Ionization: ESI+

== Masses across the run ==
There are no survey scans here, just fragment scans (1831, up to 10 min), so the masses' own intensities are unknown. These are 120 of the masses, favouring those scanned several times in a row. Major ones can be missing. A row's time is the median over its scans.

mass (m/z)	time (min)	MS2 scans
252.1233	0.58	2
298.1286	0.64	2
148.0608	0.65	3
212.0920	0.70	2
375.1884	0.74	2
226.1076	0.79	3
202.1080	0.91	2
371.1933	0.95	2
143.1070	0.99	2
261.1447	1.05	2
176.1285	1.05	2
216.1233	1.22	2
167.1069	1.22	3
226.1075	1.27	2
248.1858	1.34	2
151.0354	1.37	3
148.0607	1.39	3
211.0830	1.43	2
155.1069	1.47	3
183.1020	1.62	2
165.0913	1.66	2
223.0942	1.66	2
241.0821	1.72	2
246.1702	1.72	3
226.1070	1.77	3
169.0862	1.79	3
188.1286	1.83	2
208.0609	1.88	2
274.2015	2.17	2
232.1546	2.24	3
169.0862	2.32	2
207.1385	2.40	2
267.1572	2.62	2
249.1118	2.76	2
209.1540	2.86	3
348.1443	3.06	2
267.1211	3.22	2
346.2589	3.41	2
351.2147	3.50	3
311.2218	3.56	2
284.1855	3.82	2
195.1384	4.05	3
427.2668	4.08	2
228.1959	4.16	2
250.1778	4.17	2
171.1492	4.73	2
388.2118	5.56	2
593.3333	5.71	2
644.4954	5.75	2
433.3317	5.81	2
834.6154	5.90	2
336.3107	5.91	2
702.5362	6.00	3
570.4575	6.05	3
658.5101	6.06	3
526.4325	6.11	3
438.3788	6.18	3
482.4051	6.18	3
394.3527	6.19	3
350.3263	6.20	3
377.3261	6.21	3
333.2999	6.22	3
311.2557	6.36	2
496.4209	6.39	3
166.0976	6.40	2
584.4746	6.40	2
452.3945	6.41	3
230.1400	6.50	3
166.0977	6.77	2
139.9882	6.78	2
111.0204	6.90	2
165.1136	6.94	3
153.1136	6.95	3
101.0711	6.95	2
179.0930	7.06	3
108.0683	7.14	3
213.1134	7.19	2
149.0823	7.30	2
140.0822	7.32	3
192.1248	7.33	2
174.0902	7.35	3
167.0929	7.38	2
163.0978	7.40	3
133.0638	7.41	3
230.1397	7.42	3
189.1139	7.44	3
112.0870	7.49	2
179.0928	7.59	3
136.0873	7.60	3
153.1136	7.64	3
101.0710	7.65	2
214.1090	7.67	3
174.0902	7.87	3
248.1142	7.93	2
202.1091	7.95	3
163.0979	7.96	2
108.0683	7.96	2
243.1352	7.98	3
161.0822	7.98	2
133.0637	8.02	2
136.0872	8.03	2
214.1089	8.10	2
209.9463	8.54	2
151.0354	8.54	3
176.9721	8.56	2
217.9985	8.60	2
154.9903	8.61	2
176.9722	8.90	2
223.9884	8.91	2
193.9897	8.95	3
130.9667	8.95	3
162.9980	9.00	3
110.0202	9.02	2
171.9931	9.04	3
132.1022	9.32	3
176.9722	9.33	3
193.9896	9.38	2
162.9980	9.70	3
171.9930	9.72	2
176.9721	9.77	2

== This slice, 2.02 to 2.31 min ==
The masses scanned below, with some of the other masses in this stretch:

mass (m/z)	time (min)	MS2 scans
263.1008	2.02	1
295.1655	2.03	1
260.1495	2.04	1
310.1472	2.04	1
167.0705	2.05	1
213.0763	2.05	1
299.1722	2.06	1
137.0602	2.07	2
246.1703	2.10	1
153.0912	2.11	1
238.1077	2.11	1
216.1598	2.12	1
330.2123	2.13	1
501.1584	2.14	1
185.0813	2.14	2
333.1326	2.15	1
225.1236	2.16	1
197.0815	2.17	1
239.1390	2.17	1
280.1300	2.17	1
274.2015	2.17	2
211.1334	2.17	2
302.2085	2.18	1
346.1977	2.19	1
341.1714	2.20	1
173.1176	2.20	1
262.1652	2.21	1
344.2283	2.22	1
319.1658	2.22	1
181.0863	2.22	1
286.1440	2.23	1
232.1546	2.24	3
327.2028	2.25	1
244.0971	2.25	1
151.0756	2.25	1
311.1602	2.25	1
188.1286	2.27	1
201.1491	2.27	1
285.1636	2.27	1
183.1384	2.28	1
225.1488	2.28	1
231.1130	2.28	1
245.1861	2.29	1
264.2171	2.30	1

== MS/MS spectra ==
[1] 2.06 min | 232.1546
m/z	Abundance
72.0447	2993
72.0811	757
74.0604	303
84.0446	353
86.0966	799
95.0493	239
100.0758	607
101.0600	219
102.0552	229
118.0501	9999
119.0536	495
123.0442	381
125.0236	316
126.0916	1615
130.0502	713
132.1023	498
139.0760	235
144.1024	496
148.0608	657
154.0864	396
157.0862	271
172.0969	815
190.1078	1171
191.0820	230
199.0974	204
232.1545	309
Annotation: Peaks explained: 190.1078 C8H16NO4+, 126.0916 C7H12NO+, 118.0501 C4H8NO3+, 72.0447 C3H6NO+. Ion formula C11H22NO4+; adduct and structure open.

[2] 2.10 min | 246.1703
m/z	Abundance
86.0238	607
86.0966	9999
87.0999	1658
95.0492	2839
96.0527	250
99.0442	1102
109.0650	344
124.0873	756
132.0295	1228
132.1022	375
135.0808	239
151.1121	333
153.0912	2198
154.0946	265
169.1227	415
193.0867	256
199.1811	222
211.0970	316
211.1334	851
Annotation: Assigned ions: 153.0912 C9H13O2+, 95.0492 C6H7O+. Ion formula C12H24NO4+; adduct and structure open.

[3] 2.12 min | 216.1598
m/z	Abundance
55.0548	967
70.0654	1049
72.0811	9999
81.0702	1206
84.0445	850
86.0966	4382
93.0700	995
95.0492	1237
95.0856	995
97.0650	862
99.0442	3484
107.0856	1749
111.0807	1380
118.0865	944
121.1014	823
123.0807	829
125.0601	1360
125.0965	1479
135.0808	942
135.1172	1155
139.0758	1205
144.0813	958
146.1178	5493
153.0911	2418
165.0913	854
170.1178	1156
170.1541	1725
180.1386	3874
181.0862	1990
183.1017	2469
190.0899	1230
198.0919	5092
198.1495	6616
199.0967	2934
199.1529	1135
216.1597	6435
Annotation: Assigned product ions: 198.1495 C11H20NO2+, 180.1386 C11H18NO+, 146.1178 C7H16NO2+, 99.0442 C5H7O2+, 86.0966 C5H12N+, 72.0811 C4H10N+. C11H22NO3+; most likely C11H21NO3 as [M+H]+. No structure assigned.

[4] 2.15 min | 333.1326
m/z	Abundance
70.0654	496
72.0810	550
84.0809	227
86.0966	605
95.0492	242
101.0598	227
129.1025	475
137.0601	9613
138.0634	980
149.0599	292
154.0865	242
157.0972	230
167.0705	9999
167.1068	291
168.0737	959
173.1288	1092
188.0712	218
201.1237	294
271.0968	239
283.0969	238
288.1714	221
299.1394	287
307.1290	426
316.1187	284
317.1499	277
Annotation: Fragment formulas: 167.0705 C9H11O3+, 137.0601 C8H9O2+. Ion formula C18H21O6+; adduct and structure open.

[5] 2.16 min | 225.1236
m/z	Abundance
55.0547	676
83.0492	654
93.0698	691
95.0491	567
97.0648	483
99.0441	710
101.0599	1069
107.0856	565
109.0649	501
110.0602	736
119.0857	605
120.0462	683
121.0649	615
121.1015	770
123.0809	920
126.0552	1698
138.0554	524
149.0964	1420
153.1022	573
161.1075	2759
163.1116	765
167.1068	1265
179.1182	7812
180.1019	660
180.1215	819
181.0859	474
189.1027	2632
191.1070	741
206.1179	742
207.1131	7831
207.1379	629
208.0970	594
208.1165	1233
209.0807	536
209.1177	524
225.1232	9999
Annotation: Assigned ions: 207.1131 C11H15N2O2+, 179.1182 C10H15N2O+, 161.1075 C10H13N2+. C11H17N2O3+; most likely C11H16N2O3 as [M+H]+. No structure assigned.

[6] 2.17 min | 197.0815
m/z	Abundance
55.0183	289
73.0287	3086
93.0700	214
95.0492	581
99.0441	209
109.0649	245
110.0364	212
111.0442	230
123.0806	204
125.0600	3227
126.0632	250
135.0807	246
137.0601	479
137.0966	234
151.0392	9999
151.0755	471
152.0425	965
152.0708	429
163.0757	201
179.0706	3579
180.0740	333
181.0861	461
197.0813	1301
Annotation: Fragment formulas: 179.0706 C10H11O3+, 151.0392 C8H7O3+, 125.0600 C7H9O2+, 73.0287 C3H5O2+. C10H13O4+; most likely C10H12O4 as [M+H]+. No structure assigned. Likely class: Organooxygen compounds.
Candidates for C10H12O4 [M+H]+, with the chance of each: beta-Hydroxypropiovanillone, COc1cc(C(=O)CCO)ccc1O 12% | none of these 88%

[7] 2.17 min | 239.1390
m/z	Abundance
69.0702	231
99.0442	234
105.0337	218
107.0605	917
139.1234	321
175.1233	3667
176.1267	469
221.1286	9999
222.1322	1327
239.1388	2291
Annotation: Fragments: 221.1286 C12H17N2O2+, 175.1233 C11H15N2+, 107.0605 C6H7N2+. C12H19N2O3+; most likely C12H18N2O3 as [M+H]+. No structure assigned. Likely class: Carboxylic acids and derivatives.

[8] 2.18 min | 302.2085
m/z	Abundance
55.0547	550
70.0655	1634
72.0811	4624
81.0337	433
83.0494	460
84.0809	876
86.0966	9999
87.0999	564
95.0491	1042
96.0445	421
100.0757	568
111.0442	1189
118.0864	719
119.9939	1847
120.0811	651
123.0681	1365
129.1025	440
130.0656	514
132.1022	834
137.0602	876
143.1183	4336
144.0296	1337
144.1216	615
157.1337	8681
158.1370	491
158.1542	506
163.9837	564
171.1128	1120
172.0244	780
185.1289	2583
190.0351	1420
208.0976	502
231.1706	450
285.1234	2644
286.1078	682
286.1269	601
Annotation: Assigned ions: 185.1289 C9H17N2O2+, 157.1337 C8H17N2O+, 143.1183 C7H15N2O+, 86.0966 C5H12N+, 72.0811 C4H10N+, 70.0655 C4H8N+. C14H28N3O4+; most likely C14H27N3O4 as [M+H]+. No structure assigned.

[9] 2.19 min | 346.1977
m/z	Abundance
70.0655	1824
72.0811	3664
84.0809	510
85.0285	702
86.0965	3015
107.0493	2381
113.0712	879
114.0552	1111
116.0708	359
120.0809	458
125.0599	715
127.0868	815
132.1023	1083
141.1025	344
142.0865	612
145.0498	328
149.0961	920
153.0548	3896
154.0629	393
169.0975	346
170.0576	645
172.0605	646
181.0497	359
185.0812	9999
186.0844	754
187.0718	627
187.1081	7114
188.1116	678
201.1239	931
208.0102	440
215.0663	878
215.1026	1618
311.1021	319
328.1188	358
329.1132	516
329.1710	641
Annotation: C15H28N3O6+; most likely C15H27N3O6 as [M+H]+. No structure assigned.

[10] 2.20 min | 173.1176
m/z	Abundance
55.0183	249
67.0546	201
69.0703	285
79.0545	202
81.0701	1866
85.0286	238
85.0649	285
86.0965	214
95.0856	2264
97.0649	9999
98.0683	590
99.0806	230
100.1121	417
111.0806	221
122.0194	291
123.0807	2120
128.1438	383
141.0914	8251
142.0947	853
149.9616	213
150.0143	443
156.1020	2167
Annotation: Fragment formulas: 141.0914 C8H13O2+, 123.0807 C8H11O+, 97.0649 C6H9O+, 95.0856 C7H11+. C9H17O3+; most likely C9H16O3 as [M+H]+. No structure assigned.
Candidates for C9H16O3 [M+H]+, with the chance of each: methyl 3-(oxan-3-yl)propanoate, COC(=O)CCC1CCCOC1 11% | none of these 89%

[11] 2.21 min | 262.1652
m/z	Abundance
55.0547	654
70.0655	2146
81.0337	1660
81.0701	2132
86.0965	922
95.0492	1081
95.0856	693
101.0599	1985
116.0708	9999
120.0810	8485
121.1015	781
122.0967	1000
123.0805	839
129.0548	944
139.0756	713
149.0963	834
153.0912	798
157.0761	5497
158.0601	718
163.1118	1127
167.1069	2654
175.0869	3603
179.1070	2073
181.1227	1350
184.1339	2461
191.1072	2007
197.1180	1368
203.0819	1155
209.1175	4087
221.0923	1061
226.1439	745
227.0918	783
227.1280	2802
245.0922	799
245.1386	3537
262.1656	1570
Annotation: Fragments: 245.1386 C12H21O5+, 227.1280 C12H19O4+, 209.1175 C12H17O3+, 167.1069 C10H15O2+. Ion formula C12H24NO5+; adduct and structure open.

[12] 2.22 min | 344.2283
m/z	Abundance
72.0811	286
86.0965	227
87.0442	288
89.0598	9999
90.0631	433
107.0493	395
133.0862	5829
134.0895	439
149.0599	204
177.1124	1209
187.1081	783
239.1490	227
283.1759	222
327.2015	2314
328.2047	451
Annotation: Peaks explained: 327.2015 C14H31O8+, 133.0862 C6H13O3+, 89.0598 C4H9O2+. C14H30O8, seen as [M+NH4]+; assigned to heptaethylene glycol, OCCOCCOCCOCCOCCOCCOCCO. Likely class: Organooxygen compounds.
Candidates for C14H30O8 [M+NH4]+, with the chance of each: heptaethylene glycol, OCCOCCOCCOCCOCCOCCOCCO 96% | none of these 4%

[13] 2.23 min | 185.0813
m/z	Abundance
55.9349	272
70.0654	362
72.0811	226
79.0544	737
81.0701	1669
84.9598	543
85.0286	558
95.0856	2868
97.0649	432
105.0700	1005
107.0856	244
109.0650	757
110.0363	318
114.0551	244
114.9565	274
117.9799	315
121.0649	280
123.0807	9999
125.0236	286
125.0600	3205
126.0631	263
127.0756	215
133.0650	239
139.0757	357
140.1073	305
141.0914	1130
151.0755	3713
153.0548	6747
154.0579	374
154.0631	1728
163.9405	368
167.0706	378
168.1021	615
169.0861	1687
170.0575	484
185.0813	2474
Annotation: Ion formula C9H13O4+; adduct and structure open.

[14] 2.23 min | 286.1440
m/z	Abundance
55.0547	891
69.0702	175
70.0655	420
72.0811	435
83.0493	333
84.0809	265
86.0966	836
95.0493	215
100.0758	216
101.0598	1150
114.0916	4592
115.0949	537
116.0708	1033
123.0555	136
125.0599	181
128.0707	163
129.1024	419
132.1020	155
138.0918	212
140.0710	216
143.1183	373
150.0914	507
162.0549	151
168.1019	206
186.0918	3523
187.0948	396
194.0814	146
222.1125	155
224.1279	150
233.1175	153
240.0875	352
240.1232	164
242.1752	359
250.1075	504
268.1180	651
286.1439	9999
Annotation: Assigned product ions: 186.0918 C12H12NO+, 116.0708 C5H10NO2+, 114.0916 C6H12NO+, 101.0598 C5H9O2+. Ion formula C17H20NO3+; adduct and structure open.

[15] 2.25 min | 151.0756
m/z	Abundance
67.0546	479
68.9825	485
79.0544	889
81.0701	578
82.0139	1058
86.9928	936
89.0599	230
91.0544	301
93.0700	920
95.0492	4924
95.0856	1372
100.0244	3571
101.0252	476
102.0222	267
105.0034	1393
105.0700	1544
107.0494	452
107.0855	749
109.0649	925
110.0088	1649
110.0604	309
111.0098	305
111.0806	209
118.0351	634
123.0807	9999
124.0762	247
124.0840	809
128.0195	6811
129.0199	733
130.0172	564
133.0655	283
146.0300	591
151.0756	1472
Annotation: Ion formula C9H11O2+; adduct and structure open.

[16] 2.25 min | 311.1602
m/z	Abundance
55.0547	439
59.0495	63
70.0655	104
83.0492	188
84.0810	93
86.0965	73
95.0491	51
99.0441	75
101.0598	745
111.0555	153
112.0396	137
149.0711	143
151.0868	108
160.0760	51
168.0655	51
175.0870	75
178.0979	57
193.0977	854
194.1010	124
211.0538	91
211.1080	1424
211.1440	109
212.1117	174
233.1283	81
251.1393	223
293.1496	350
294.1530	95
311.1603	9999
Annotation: Fragments: 293.1496 C15H21N2O4+, 251.1393 C13H19N2O3+, 211.1080 C10H15N2O3+, 193.0977 C10H13N2O2+, 101.0598 C5H9O2+, 55.0547 C4H7+. Best ion formula, uncertain: C15H23N2O5+.
Candidates for C15H22N2O5 [M+H]+, with the chance of each: 5-[[3-(4-carboxybutoxy)-2-pyridinyl]amino]pentanoic acid, O=C(O)CCCCNc1ncccc1OCCCCC(=O)O 31% | O=C(O)CCCCN(CCCCC(=O)O)c1ncccc1O (in silico) 3% | none of these 66%

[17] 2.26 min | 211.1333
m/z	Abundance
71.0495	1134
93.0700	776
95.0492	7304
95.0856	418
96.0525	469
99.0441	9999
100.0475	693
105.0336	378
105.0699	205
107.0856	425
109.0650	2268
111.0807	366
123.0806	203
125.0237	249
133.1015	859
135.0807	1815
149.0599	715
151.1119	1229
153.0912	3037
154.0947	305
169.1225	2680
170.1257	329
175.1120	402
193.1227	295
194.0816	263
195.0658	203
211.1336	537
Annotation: Assigned ions: 169.1225 C10H17O2+, 153.0912 C9H13O2+, 99.0441 C5H7O2+, 95.0492 C6H7O+. Ion formula C12H19O3+; adduct and structure open.

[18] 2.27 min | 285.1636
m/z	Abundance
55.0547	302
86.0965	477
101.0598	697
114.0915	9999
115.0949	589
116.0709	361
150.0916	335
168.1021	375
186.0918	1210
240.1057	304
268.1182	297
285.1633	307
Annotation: Fragments with one fitting formula: 114.0915 C6H12NO+, 101.0598 C5H9O2+. Tentative formulas, best first: C14H25N2O2S+ 0.21.

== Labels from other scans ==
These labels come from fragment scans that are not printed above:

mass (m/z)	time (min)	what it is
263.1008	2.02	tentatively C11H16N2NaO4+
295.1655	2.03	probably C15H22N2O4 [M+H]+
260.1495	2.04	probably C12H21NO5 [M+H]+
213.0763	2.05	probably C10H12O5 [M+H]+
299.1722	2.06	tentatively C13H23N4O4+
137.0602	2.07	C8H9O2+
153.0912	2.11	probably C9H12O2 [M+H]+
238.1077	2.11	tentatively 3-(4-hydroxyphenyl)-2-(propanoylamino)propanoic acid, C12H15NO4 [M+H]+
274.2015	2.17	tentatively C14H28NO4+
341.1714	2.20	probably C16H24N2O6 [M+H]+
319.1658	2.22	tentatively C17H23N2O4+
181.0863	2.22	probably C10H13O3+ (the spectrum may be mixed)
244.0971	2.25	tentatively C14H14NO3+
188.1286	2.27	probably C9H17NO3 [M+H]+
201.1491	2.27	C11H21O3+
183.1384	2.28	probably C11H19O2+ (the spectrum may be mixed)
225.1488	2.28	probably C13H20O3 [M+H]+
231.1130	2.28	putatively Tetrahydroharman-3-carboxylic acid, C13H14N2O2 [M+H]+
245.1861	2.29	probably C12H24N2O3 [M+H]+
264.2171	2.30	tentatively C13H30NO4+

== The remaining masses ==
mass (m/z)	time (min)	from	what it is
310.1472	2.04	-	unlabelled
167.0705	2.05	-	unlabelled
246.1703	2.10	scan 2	C12H24NO4+
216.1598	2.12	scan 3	probably C11H21NO3 [M+H]+
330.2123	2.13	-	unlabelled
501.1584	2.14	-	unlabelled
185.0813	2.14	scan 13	C9H13O4+
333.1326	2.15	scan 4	C18H21O6+
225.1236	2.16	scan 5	probably C11H16N2O3 [M+H]+
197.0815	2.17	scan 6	probably C10H12O4 [M+H]+
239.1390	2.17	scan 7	probably C12H18N2O3 [M+H]+
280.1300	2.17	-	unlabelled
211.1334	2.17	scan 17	C12H19O3+
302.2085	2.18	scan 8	probably C14H27N3O4 [M+H]+
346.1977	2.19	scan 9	probably C15H27N3O6 [M+H]+
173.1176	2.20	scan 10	probably C9H16O3 [M+H]+
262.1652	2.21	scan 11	C12H24NO5+
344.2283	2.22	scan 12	heptaethylene glycol, C14H30O8 [M+NH4]+, usually a lab contaminant
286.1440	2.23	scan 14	C17H20NO3+
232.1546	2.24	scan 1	C11H22NO4+
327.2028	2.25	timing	probably [M+H]+ of the molecule that gives 344.2283 (heptaethylene glycol), usually a lab contaminant
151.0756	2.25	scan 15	C9H11O2+
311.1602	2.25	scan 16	tentatively C15H23N2O5+
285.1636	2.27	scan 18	unlabelled

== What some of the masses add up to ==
- At 2.22 min, 2 masses probably come from one molecule, heptaethylene glycol (C14H30O8), usually a lab contaminant: 344.2283 [M+NH4]+ and 327.2028 [M+H]+.